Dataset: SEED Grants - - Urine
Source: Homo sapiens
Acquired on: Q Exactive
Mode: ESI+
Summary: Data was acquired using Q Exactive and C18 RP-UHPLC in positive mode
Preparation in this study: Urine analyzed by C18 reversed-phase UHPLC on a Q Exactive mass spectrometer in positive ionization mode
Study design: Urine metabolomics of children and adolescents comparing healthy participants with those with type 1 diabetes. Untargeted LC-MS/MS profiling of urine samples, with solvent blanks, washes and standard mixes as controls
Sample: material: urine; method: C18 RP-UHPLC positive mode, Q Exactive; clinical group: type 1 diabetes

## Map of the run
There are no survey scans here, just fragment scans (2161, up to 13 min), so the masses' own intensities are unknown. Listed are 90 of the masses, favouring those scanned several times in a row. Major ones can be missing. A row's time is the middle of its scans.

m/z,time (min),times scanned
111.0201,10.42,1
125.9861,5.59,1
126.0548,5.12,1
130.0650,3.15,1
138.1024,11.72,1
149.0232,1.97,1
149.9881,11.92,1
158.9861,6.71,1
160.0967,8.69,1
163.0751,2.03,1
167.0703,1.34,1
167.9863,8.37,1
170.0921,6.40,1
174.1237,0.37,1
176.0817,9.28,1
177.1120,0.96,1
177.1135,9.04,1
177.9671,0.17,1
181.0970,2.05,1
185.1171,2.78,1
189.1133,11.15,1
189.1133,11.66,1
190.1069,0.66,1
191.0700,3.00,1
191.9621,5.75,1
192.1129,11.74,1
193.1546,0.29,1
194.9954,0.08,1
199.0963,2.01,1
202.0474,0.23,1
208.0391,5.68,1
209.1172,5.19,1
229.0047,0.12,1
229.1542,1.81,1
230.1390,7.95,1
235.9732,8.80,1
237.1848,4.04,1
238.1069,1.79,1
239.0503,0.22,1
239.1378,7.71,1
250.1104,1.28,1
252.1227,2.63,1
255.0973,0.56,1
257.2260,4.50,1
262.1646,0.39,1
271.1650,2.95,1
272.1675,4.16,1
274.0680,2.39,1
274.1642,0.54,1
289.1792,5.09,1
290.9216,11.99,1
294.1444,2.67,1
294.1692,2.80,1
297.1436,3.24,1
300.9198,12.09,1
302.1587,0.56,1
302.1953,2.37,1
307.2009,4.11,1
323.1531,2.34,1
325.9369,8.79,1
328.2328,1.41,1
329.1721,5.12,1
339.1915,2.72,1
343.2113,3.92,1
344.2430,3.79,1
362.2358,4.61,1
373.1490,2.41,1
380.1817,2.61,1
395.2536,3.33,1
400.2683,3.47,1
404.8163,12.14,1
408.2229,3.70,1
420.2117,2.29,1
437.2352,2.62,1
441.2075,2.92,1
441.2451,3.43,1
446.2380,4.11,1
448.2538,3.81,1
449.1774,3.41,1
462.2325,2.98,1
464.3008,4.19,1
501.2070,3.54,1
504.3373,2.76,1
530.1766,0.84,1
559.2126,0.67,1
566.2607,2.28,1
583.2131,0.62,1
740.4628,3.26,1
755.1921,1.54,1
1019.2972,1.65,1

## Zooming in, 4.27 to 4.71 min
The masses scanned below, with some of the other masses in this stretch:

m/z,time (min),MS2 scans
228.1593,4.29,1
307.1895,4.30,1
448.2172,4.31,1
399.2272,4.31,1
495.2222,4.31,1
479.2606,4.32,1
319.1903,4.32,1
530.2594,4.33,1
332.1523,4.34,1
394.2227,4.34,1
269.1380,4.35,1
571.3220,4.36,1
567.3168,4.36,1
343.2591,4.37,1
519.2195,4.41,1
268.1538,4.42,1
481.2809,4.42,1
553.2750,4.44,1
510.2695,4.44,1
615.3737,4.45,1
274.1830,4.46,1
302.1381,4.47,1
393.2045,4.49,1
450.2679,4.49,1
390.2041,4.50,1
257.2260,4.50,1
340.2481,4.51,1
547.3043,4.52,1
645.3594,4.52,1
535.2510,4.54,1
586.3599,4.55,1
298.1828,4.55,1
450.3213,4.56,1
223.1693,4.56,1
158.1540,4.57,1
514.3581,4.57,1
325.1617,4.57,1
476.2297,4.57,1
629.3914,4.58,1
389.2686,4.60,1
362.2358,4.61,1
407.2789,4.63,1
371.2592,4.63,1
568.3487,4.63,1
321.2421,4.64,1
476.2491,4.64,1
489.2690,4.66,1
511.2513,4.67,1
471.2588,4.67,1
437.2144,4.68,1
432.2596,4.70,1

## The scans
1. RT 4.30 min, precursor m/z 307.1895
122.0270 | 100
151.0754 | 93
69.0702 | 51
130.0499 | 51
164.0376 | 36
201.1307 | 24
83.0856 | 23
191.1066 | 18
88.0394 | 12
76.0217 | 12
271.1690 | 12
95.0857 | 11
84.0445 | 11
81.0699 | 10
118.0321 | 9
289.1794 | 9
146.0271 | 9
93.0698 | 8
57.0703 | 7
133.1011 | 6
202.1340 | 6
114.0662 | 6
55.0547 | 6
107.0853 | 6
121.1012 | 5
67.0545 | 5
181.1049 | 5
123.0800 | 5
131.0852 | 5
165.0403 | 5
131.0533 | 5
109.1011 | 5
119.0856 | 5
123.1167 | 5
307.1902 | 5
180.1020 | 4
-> Ion C18H27O4+, likely [M+H]+ of C18H26O4; structure open. Some main peaks are unassigned, so the spectrum may be mixed.

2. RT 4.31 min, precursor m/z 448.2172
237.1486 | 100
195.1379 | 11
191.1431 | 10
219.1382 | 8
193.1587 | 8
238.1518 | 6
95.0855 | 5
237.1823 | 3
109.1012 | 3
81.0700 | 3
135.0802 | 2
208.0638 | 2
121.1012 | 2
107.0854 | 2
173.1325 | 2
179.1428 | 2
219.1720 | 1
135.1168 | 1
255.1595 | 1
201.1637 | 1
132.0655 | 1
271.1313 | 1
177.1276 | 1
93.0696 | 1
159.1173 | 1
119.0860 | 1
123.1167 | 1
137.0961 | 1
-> Ion C20H34NO10+, likely [M+NH4]+ of C20H30O10; structure open.
Peaks: 237.1486 C14H21O3+ | 219.1382 C14H19O2+ | 195.1379 C12H19O2+ | 193.1587 C13H21O+ | 191.1431 C13H19O+ | 95.0855 C7H11+

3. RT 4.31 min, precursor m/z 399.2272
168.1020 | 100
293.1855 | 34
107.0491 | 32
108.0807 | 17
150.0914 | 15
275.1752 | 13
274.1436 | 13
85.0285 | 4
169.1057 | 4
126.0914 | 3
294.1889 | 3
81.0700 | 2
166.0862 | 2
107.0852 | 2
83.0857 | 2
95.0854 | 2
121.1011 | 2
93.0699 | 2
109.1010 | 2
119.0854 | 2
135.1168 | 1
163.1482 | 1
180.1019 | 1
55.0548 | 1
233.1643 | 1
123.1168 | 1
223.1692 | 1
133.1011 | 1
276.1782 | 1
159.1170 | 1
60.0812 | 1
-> Ion C23H31N2O4+, likely [M+H]+ of C23H30N2O4; structure open.
Peaks: 293.1855 C16H25N2O3+ | 275.1752 C16H23N2O2+ | 274.1436 C16H20NO3+ | 168.1020 C9H14NO2+ | 150.0914 C9H12NO+ | 108.0807 C7H10N+ | 107.0491 C7H7O+ | 85.0285 C4H5O2+

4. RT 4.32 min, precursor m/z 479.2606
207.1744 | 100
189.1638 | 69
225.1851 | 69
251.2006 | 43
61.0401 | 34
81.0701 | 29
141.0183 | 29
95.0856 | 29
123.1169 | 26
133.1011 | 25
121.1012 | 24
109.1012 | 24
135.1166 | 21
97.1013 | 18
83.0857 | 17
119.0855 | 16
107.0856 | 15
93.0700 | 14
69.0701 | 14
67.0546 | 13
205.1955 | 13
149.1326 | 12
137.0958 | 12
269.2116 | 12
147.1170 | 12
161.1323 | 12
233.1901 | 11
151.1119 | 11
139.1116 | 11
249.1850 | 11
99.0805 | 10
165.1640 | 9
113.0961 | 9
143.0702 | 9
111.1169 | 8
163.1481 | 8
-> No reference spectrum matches. Candidate ion formulas, none certain: C24H40NaO8+, score 0.10. Low-mass fragments fit 165.1640 C12H21+, 163.1481 C12H19+, 161.1323 C12H17+, 151.1119 C10H15O+, 149.1326 C11H17+, 147.1170 C11H15+, 143.0702 C7H11O3+, 141.0183 C6H5O4+, 139.1116 C9H15O+, 137.0958 C9H13O+, 135.1166 C10H15+, 133.1011 C10H13+, 123.1169 C9H15+, 121.1012 C9H13+, 119.0855 C9H11+, 113.0961 C7H13O+, 111.1169 C8H15+, 109.1012 C8H13+, 107.0856 C8H11+, 99.0805 C6H11O+, 97.1013 C7H13+, 95.0856 C7H11+, 93.0700 C7H9+, 83.0857 C6H11+, 81.0701 C6H9+, 69.0701 C5H9+, 67.0546 C5H7+.

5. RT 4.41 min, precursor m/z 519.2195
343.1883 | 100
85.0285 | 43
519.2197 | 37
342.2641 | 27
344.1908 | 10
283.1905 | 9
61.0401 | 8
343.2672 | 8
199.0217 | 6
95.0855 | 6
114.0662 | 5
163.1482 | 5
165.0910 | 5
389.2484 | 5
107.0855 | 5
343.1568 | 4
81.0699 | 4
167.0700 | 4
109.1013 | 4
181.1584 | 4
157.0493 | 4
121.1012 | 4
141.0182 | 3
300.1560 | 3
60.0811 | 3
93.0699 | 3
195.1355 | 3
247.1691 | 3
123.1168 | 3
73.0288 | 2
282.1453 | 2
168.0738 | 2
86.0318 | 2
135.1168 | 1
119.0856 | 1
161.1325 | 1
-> Ion C25H36NaO10+, likely [M+Na]+ of C25H36O10; structure open.
Peaks: 519.2197 C25H36NaO10+ (precursor) | 343.1883 C19H28NaO4+ | 283.1905 C16H27O4+ | 199.0217 C6H8NaO6+ | 167.0700 C9H11O3+ | 165.0910 C10H13O2+ | 163.1482 C12H19+ | 109.1013 C8H13+ | 107.0855 C8H11+ | 95.0855 C7H11+ | 85.0285 C4H5O2+ | 81.0699 C6H9+
Chance of each structure for C25H36O10 [M+Na]+: alpha-CMBHC glucuronide, Cc1c(C)c2c(c(C)c1OC1OC(C(=O)O)C(O)C(O)C1O)CCC(C)(CCCC(C)C(=O)O)O2 0.10 | not listed 0.90

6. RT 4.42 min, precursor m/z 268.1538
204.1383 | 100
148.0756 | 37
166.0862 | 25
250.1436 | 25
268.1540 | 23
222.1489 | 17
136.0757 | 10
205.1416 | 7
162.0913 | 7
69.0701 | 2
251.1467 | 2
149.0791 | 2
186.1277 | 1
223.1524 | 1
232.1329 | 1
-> Ion C14H22NO4+, likely [M+H]+ of C14H21NO4; structure open.
Peaks: 268.1540 C14H22NO4+ (precursor) | 250.1436 C14H20NO3+ | 222.1489 C13H20NO2+ | 204.1383 C13H18NO+ | 166.0862 C9H12NO2+ | 162.0913 C10H12NO+ | 148.0756 C9H10NO+ | 136.0757 C8H10NO+

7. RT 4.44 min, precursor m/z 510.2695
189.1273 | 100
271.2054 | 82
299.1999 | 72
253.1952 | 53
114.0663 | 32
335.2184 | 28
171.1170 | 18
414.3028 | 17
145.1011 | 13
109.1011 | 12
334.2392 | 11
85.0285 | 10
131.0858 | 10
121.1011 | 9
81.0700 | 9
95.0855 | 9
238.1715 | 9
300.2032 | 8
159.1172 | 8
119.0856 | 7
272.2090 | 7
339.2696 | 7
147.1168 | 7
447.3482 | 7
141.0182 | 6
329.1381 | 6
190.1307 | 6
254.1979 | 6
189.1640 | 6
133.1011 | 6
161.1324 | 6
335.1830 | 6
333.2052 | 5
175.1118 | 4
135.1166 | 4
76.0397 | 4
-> Ion C26H40NO9+, likely [M+NH4]+ of C26H36O9; structure open. Likely class: Prenol lipids.
Peaks: 333.2052 C20H29O4+ | 299.1999 C20H27O2+ | 271.2054 C19H27O+ | 253.1952 C19H25+ | 189.1640 C14H21+ | 189.1273 C13H17O+ | 171.1170 C13H15+ | 161.1324 C12H17+ | 159.1172 C12H15+ | 147.1168 C11H15+ | 145.1011 C11H13+ | 141.0182 C6H5O4+ | 133.1011 C10H13+ | 131.0858 C10H11+ | 121.1011 C9H13+ | 119.0856 C9H11+ | 109.1011 C8H13+ | 95.0855 C7H11+ | 85.0285 C4H5O2+ | 81.0700 C6H9+

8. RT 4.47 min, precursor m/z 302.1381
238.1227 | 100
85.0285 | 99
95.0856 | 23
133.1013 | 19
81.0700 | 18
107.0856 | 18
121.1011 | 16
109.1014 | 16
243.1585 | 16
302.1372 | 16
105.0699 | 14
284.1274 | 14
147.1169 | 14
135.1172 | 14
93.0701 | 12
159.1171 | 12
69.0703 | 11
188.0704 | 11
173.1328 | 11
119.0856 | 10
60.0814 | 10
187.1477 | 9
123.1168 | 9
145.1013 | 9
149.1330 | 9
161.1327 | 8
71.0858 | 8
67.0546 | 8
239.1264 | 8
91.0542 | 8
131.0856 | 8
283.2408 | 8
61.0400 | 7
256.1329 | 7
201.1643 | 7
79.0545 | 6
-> Ion formula C17H20NO4+; adduct and structure open.
Peaks: 302.1372 C17H20NO4+ (precursor) | 284.1274 C17H18NO3+ | 256.1329 C16H18NO2+ | 238.1227 C16H16NO+ | 188.0704 C11H10NO2+ | 187.1477 C14H19+ | 173.1328 C13H17+ | 161.1327 C12H17+ | 159.1171 C12H15+ | 149.1330 C11H17+ | 147.1169 C11H15+ | 145.1013 C11H13+ | 135.1172 C10H15+ | 133.1013 C10H13+ | 131.0856 C10H11+ | 123.1168 C9H15+ | 121.1011 C9H13+ | 119.0856 C9H11+ | 109.1014 C8H13+ | 107.0856 C8H11+ | 105.0699 C8H9+ | 95.0856 C7H11+ | 93.0701 C7H9+ | 91.0542 C7H7+ | 85.0285 C4H5O2+ | 81.0700 C6H9+ | 79.0545 C6H7+ | 71.0858 C5H11+ | 69.0703 C5H9+ | 67.0546 C5H7+ | 60.0814 C3H10N+

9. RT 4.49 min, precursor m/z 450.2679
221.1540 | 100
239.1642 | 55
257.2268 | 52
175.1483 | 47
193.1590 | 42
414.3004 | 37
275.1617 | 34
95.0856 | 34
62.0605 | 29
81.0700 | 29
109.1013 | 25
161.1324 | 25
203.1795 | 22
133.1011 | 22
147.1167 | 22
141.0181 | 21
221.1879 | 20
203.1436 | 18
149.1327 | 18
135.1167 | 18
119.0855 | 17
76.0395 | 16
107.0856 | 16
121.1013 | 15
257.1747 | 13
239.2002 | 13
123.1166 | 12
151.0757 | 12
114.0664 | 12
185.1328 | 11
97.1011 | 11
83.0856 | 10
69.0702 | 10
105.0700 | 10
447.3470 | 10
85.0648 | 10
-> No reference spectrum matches. Candidate ion formulas, none certain: C25H40NO4S+, score 0.18; C21H40NO9+, score 0.10. Low-mass fragments fit 161.1324 C12H17+, 151.0757 C9H11O2+, 149.1327 C11H17+, 147.1167 C11H15+, 135.1167 C10H15+, 133.1011 C10H13+, 123.1166 C9H15+, 121.1013 C9H13+, 119.0855 C9H11+, 114.0664 C4H8N3O+, 109.1013 C8H13+, 107.0856 C8H11+, 105.0700 C8H9+, 97.1011 C7H13+, 95.0856 C7H11+, 85.0648 C5H9O+, 83.0856 C6H11+, 81.0700 C6H9+, 76.0395 C2H6NO2+, 69.0702 C5H9+, 62.0605 C2H8NO+.

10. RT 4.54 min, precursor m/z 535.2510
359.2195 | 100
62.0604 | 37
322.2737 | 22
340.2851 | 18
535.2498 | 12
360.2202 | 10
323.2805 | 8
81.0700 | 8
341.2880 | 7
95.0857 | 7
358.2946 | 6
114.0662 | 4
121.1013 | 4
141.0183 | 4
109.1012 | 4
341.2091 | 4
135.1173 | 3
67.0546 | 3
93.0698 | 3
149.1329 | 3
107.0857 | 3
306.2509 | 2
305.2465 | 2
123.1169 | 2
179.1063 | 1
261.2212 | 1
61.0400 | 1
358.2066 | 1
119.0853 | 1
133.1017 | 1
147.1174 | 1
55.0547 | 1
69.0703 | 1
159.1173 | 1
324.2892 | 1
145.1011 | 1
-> Ion C26H40NaO10+, likely [M+Na]+ of C26H40O10; structure open.
Peaks: 535.2498 C26H40NaO10+ (precursor) | 359.2195 C20H32NaO4+ | 141.0183 C6H5O4+ | 121.1013 C9H13+ | 109.1012 C8H13+ | 95.0857 C7H11+ | 81.0700 C6H9+

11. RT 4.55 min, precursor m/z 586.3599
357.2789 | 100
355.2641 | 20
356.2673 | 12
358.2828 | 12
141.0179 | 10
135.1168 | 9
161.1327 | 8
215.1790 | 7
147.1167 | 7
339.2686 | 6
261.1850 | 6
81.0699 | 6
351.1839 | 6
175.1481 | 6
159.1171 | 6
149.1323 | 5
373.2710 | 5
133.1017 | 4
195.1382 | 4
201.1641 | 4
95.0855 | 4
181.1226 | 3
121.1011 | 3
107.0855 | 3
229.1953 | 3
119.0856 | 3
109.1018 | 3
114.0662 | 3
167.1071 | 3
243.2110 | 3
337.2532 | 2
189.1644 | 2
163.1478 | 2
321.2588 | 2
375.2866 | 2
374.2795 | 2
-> Ion C30H52NO10+, likely [M+NH4]+ of C30H48O10; structure open. Likely class: Steroids and steroid derivatives.
Peaks: 357.2789 C24H37O2+ | 261.1850 C17H25O2+ | 215.1790 C16H23+ | 175.1481 C13H19+ | 161.1327 C12H17+ | 159.1171 C12H15+ | 149.1323 C11H17+ | 147.1167 C11H15+ | 141.0179 C6H5O4+ | 135.1168 C10H15+ | 81.0699 C6H9+
Chance of each structure for C30H48O10 [M+NH4]+: CC(CCC(=O)O)C1CCC2C3C(O)CC4CC(OC5OC(C(=O)O)C(O)C(O)C5O)CCC4(C)C3CCC12C 0.14 | chenodeoxycholoyl-24-O-(beta-glucuronate), CC(CCC(=O)OC1OC(C(=O)O)C(O)C(O)C1O)C1CCC2C3C(O)CC4CC(O)CCC4(C)C3CCC12C 0.11 | hyodeoxycholate 6-O-(beta-glucuronate), CC(CCC(=O)O)C1CCC2C3CC(OC4OC(C(=O)O)C(O)C(O)C4O)C4CC(O)CCC4(C)C3CCC12C 0.06 | deoxycholic acid 3-glucuronide, CC(CCC(=O)O)C1CCC2C3CCC4CC(OC5OC(C(=O)O)C(O)C(O)C5O)CCC4(C)C3CC(O)C12C 0.05 | not listed 0.64

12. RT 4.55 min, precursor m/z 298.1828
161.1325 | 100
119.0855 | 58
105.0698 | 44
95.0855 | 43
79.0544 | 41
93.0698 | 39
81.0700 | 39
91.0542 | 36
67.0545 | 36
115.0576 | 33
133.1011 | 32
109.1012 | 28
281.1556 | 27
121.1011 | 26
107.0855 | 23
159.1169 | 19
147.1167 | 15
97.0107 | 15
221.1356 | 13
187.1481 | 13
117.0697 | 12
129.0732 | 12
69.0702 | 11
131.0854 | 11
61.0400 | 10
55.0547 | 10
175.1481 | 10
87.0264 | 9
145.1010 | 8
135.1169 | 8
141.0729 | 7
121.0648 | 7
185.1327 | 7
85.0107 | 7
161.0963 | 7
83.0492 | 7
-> Precursor ion composition C16H28NO2S+; no structure assigned.
Peaks: 187.1481 C14H19+ | 185.1327 C14H17+ | 175.1481 C13H19+ | 161.1325 C12H17+ | 161.0963 C11H13O+ | 159.1169 C12H15+ | 147.1167 C11H15+ | 145.1010 C11H13+ | 141.0729 C8H13S+ | 135.1169 C10H15+ | 133.1011 C10H13+ | 131.0854 C10H11+ | 129.0732 C7H13S+ | 121.1011 C9H13+ | 121.0648 C8H9O+ | 119.0855 C9H11+ | 117.0697 C9H9+ | 115.0576 C6H11S+ | 109.1012 C8H13+ | 107.0855 C8H11+ | 105.0698 C8H9+ | 97.0107 C5H5S+ | 95.0855 C7H11+ | 93.0698 C7H9+ | 91.0542 C7H7+ | 87.0264 C4H7S+ | 85.0107 C4H5S+ | 83.0492 C5H7O+ | 81.0700 C6H9+ | 79.0544 C6H7+ | 69.0702 C5H9+ | 67.0545 C5H7+ | 55.0547 C4H7+

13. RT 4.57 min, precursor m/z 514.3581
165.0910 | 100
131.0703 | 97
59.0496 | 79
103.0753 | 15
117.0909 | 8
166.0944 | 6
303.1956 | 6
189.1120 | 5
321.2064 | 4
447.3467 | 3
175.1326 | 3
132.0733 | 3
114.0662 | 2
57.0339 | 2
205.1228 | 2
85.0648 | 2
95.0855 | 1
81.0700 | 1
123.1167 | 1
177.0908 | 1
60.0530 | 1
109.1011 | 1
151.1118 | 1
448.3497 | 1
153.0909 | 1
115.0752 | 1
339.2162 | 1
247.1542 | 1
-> Ion C24H52NO10+, likely [M+NH4]+ of C24H48O10; structure open.
Peaks: 189.1120 C9H17O4+ | 165.0910 C10H13O2+ | 131.0703 C6H11O3+ | 117.0909 C6H13O2+ | 103.0753 C5H11O2+ | 59.0496 C3H7O+
Chance of each structure for C24H48O10 [M+NH4]+: CC(O)COC(C)COC(C)COC(C)COC(C)COC(C)COC(C)COC(C)C(=O)O (in silico) 0.12 | CC(O)COC(C)COC(C)COC(C)C(=O)OC(C)COC(C)COC(C)COC(C)CO 0.07 | CC(O)COC(C)COC(C)COC(C)COC(C)COC(C)COC(C)COCCC(=O)O 0.04 | not listed 0.77

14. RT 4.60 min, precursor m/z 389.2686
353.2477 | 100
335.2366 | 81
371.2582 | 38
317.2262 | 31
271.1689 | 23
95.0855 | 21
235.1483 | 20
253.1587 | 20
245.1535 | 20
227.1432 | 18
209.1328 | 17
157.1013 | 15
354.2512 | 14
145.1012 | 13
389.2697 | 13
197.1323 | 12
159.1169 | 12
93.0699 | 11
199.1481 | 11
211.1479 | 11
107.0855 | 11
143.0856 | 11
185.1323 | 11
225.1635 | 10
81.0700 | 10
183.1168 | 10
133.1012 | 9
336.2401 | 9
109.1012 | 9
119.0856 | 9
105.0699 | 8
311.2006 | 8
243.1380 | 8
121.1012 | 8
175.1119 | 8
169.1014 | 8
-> Ion formula C24H37O4+; adduct and structure open. Likely class: Steroids and steroid derivatives.
Peaks: 389.2697 C24H37O4+ (precursor) | 371.2582 C24H35O3+ | 353.2477 C24H33O2+ | 335.2366 C24H31O+ | 317.2262 C24H29+ | 311.2006 C21H27O2+ | 271.1689 C18H23O2+ | 245.1535 C16H21O2+ | 243.1380 C16H19O2+ | 227.1432 C16H19O+ | 225.1635 C17H21+ | 211.1479 C16H19+ | 209.1328 C16H17+ | 199.1481 C15H19+ | 197.1323 C15H17+ | 185.1323 C14H17+ | 183.1168 C14H15+ | 175.1119 C12H15O+ | 169.1014 C13H13+ | 159.1169 C12H15+ | 157.1013 C12H13+ | 145.1012 C11H13+ | 143.0856 C11H11+ | 133.1012 C10H13+ | 121.1012 C9H13+ | 119.0856 C9H11+ | 109.1012 C8H13+ | 107.0855 C8H11+ | 105.0699 C8H9+ | 95.0855 C7H11+ | 93.0699 C7H9+ | 81.0700 C6H9+

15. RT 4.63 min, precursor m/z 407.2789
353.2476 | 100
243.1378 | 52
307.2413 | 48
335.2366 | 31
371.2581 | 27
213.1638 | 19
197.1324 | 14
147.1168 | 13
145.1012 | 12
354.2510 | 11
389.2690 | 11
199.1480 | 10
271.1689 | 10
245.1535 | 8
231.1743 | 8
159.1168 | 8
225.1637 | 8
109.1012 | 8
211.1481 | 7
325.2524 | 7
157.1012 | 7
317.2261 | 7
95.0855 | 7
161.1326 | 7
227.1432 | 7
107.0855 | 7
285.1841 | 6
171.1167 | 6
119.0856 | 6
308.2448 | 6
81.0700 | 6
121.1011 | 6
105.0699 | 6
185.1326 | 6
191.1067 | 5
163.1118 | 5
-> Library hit: 3-alpha-7-beta-12-keto; C24H38O5; [M+H]+; CC(CCC(=O)O)C1CCC2C3C(O)CC4CC(O)CCC4(C)C3CC(=O)C12C.
Peaks: 389.2690 C24H37O4+ | 371.2581 C24H35O3+ | 353.2476 C24H33O2+ | 335.2366 C24H31O+ | 325.2524 C23H33O+ | 317.2261 C24H29+ | 307.2413 C23H31+ | 245.1535 C16H21O2+ | 231.1743 C16H23O+ | 213.1638 C16H21+ | 211.1481 C16H19+ | 199.1480 C15H19+ | 197.1324 C15H17+ | 191.1067 C12H15O2+ | 185.1326 C14H17+ | 171.1167 C13H15+ | 163.1118 C11H15O+ | 161.1326 C12H17+ | 159.1168 C12H15+ | 157.1012 C12H13+ | 147.1168 C11H15+ | 145.1012 C11H13+ | 121.1011 C9H13+ | 119.0856 C9H11+ | 109.1012 C8H13+ | 107.0855 C8H11+ | 105.0699 C8H9+ | 95.0855 C7H11+ | 81.0700 C6H9+

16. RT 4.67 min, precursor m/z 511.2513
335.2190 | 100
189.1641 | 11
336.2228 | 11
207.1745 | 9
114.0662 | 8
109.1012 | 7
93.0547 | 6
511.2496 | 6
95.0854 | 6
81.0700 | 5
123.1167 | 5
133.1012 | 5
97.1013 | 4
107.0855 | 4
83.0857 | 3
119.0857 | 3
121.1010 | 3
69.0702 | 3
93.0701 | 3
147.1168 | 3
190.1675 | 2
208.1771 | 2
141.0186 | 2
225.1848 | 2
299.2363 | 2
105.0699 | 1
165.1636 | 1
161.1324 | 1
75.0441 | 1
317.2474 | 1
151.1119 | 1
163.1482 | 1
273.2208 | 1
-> Tentative composition C24H40NaO10+.
Peaks: 511.2496 C24H40NaO10+ (precursor) | 335.2190 C18H32NaO4+ | 207.1745 C14H23O+ | 189.1641 C14H21+ | 133.1012 C10H13+ | 123.1167 C9H15+ | 109.1012 C8H13+ | 97.1013 C7H13+ | 95.0854 C7H11+ | 93.0547 C3H9O3+ | 81.0700 C6H9+

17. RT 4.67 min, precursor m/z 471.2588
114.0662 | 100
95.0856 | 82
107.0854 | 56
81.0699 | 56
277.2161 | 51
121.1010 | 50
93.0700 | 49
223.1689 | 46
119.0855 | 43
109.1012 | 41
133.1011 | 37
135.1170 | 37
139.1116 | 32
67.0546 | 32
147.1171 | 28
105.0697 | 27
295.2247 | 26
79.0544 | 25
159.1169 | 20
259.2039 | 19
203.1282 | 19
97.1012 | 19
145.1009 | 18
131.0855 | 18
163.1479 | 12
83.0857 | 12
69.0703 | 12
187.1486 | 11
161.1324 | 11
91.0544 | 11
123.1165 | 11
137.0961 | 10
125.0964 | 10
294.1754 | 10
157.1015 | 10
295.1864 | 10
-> Ion formula C24H39O9+; adduct and structure open.
Peaks: 277.2161 C18H29O2+ | 223.1689 C14H23O2+ | 203.1282 C10H19O4+ | 187.1486 C14H19+ | 163.1479 C12H19+ | 161.1324 C12H17+ | 159.1169 C12H15+ | 157.1015 C12H13+ | 147.1171 C11H15+ | 145.1009 C11H13+ | 139.1116 C9H15O+ | 137.0961 C9H13O+ | 135.1170 C10H15+ | 133.1011 C10H13+ | 131.0855 C10H11+ | 125.0964 C8H13O+ | 123.1165 C9H15+ | 121.1010 C9H13+ | 119.0855 C9H11+ | 109.1012 C8H13+ | 107.0854 C8H11+ | 105.0697 C8H9+ | 97.1012 C7H13+ | 95.0856 C7H11+ | 93.0700 C7H9+ | 91.0544 C7H7+ | 83.0857 C6H11+ | 81.0699 C6H9+ | 79.0544 C6H7+ | 69.0703 C5H9+ | 67.0546 C5H7+

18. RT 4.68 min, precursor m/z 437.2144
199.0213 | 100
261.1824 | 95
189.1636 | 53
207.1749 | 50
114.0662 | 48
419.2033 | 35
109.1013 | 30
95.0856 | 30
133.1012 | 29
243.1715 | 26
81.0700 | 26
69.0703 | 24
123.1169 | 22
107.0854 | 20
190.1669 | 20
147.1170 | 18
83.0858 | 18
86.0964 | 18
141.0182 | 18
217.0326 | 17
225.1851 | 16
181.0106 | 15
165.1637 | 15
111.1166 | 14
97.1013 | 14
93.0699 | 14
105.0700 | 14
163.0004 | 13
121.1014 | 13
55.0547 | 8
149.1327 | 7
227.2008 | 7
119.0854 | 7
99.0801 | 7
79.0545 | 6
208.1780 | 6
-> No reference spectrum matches. Candidate ion formulas, none certain: C19H29N6O6+, score 0.51. The first would be C19H28N6O6 as [M+H]+. If C19H29N6O6+: assigned product ions: 419.2033 C19H27N6O5+, 261.1824 C13H21N6+, 225.1851 C14H25O2+, 207.1749 C14H23O+, 189.1636 C14H21+, 165.1637 C12H21+, 149.1327 C11H17+, 147.1170 C11H15+, 141.0182 C6H5O4+, 133.1012 C10H13+, 123.1169 C9H15+, 121.1014 C9H13+, 119.0854 C9H11+, 114.0662 C4H8N3O+, 111.1166 C8H15+, 109.1013 C8H13+, 107.0854 C8H11+, 105.0700 C8H9+, 99.0801 C6H11O+, 97.1013 C7H13+, 95.0856 C7H11+, 93.0699 C7H9+, 86.0964 C5H12N+, 83.0858 C6H11+, 81.0700 C6H9+, 79.0545 C6H7+, 69.0703 C5H9+, 55.0547 C4H7+. Mass differences fit H2O to 419.2033, C6H8O6 to 261.1824.

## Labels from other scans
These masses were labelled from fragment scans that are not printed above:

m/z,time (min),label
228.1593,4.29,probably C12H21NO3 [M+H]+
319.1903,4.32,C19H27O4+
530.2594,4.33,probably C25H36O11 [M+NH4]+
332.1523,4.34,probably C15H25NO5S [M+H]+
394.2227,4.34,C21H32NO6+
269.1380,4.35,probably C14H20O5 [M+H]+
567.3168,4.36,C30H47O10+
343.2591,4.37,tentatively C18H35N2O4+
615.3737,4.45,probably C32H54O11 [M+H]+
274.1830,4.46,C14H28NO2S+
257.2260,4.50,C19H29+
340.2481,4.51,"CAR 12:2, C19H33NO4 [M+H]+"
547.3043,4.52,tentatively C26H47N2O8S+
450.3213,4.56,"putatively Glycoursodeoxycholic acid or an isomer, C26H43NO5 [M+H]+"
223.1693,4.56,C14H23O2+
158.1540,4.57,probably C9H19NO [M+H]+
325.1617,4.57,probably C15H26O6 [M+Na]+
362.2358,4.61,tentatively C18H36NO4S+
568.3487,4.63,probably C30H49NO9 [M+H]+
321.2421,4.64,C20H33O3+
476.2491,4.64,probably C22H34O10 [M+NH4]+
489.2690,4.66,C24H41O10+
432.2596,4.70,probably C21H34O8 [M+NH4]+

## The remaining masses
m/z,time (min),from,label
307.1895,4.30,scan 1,probably C18H26O4 [M+H]+ (the spectrum may be mixed)
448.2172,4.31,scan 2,probably C20H30O10 [M+NH4]+
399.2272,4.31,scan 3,probably C23H30N2O4 [M+H]+
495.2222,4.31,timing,probably [M+H-H2O]+ of the molecule that gives 530.2594 (C25H36O11)
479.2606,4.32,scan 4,unlabelled
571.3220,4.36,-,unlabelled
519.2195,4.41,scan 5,probably C25H36O10 [M+Na]+
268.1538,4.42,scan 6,probably C14H21NO4 [M+H]+
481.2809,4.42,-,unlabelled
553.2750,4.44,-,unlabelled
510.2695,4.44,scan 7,probably C26H36O9 [M+NH4]+
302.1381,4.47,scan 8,C17H20NO4+
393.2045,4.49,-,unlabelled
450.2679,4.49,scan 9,unlabelled
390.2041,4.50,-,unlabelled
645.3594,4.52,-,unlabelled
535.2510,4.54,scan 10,probably C26H40O10 [M+Na]+
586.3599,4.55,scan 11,probably C30H48O10 [M+NH4]+
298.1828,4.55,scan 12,C16H28NO2S+
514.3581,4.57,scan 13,probably C24H48O10 [M+NH4]+
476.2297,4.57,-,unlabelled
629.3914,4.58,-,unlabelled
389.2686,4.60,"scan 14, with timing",probably [M+H-H2O]+ of the molecule that gives 407.2789 (putatively 3-alpha-7-beta-12-keto)
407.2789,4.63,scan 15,"putatively 3-alpha-7-beta-12-keto, C24H38O5 [M+H]+"
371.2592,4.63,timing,probably [M+H-2H2O]+ of the molecule that gives 407.2789 (putatively 3-alpha-7-beta-12-keto)
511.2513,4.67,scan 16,tentatively C24H40NaO10+
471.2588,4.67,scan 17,C24H39O9+
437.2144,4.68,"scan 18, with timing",probably [M+Na]+ of the molecule that gives 432.2596 (C21H34O8)

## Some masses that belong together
- At 4.33 min, 2 masses probably come from one molecule, C25H36O11: 530.2594 [M+NH4]+ and 495.2222 [M+H-H2O]+.
- At 4.63 min, 3 masses probably come from one molecule, putatively 3-alpha-7-beta-12-keto (C24H38O5): 407.2789 [M+H]+, 389.2686 [M+H-H2O]+ and 371.2592 [M+H-2H2O]+.
- At 4.70 min, 2 masses probably come from one molecule, C21H34O8: 432.2596 [M+NH4]+ and 437.2144 [M+Na]+.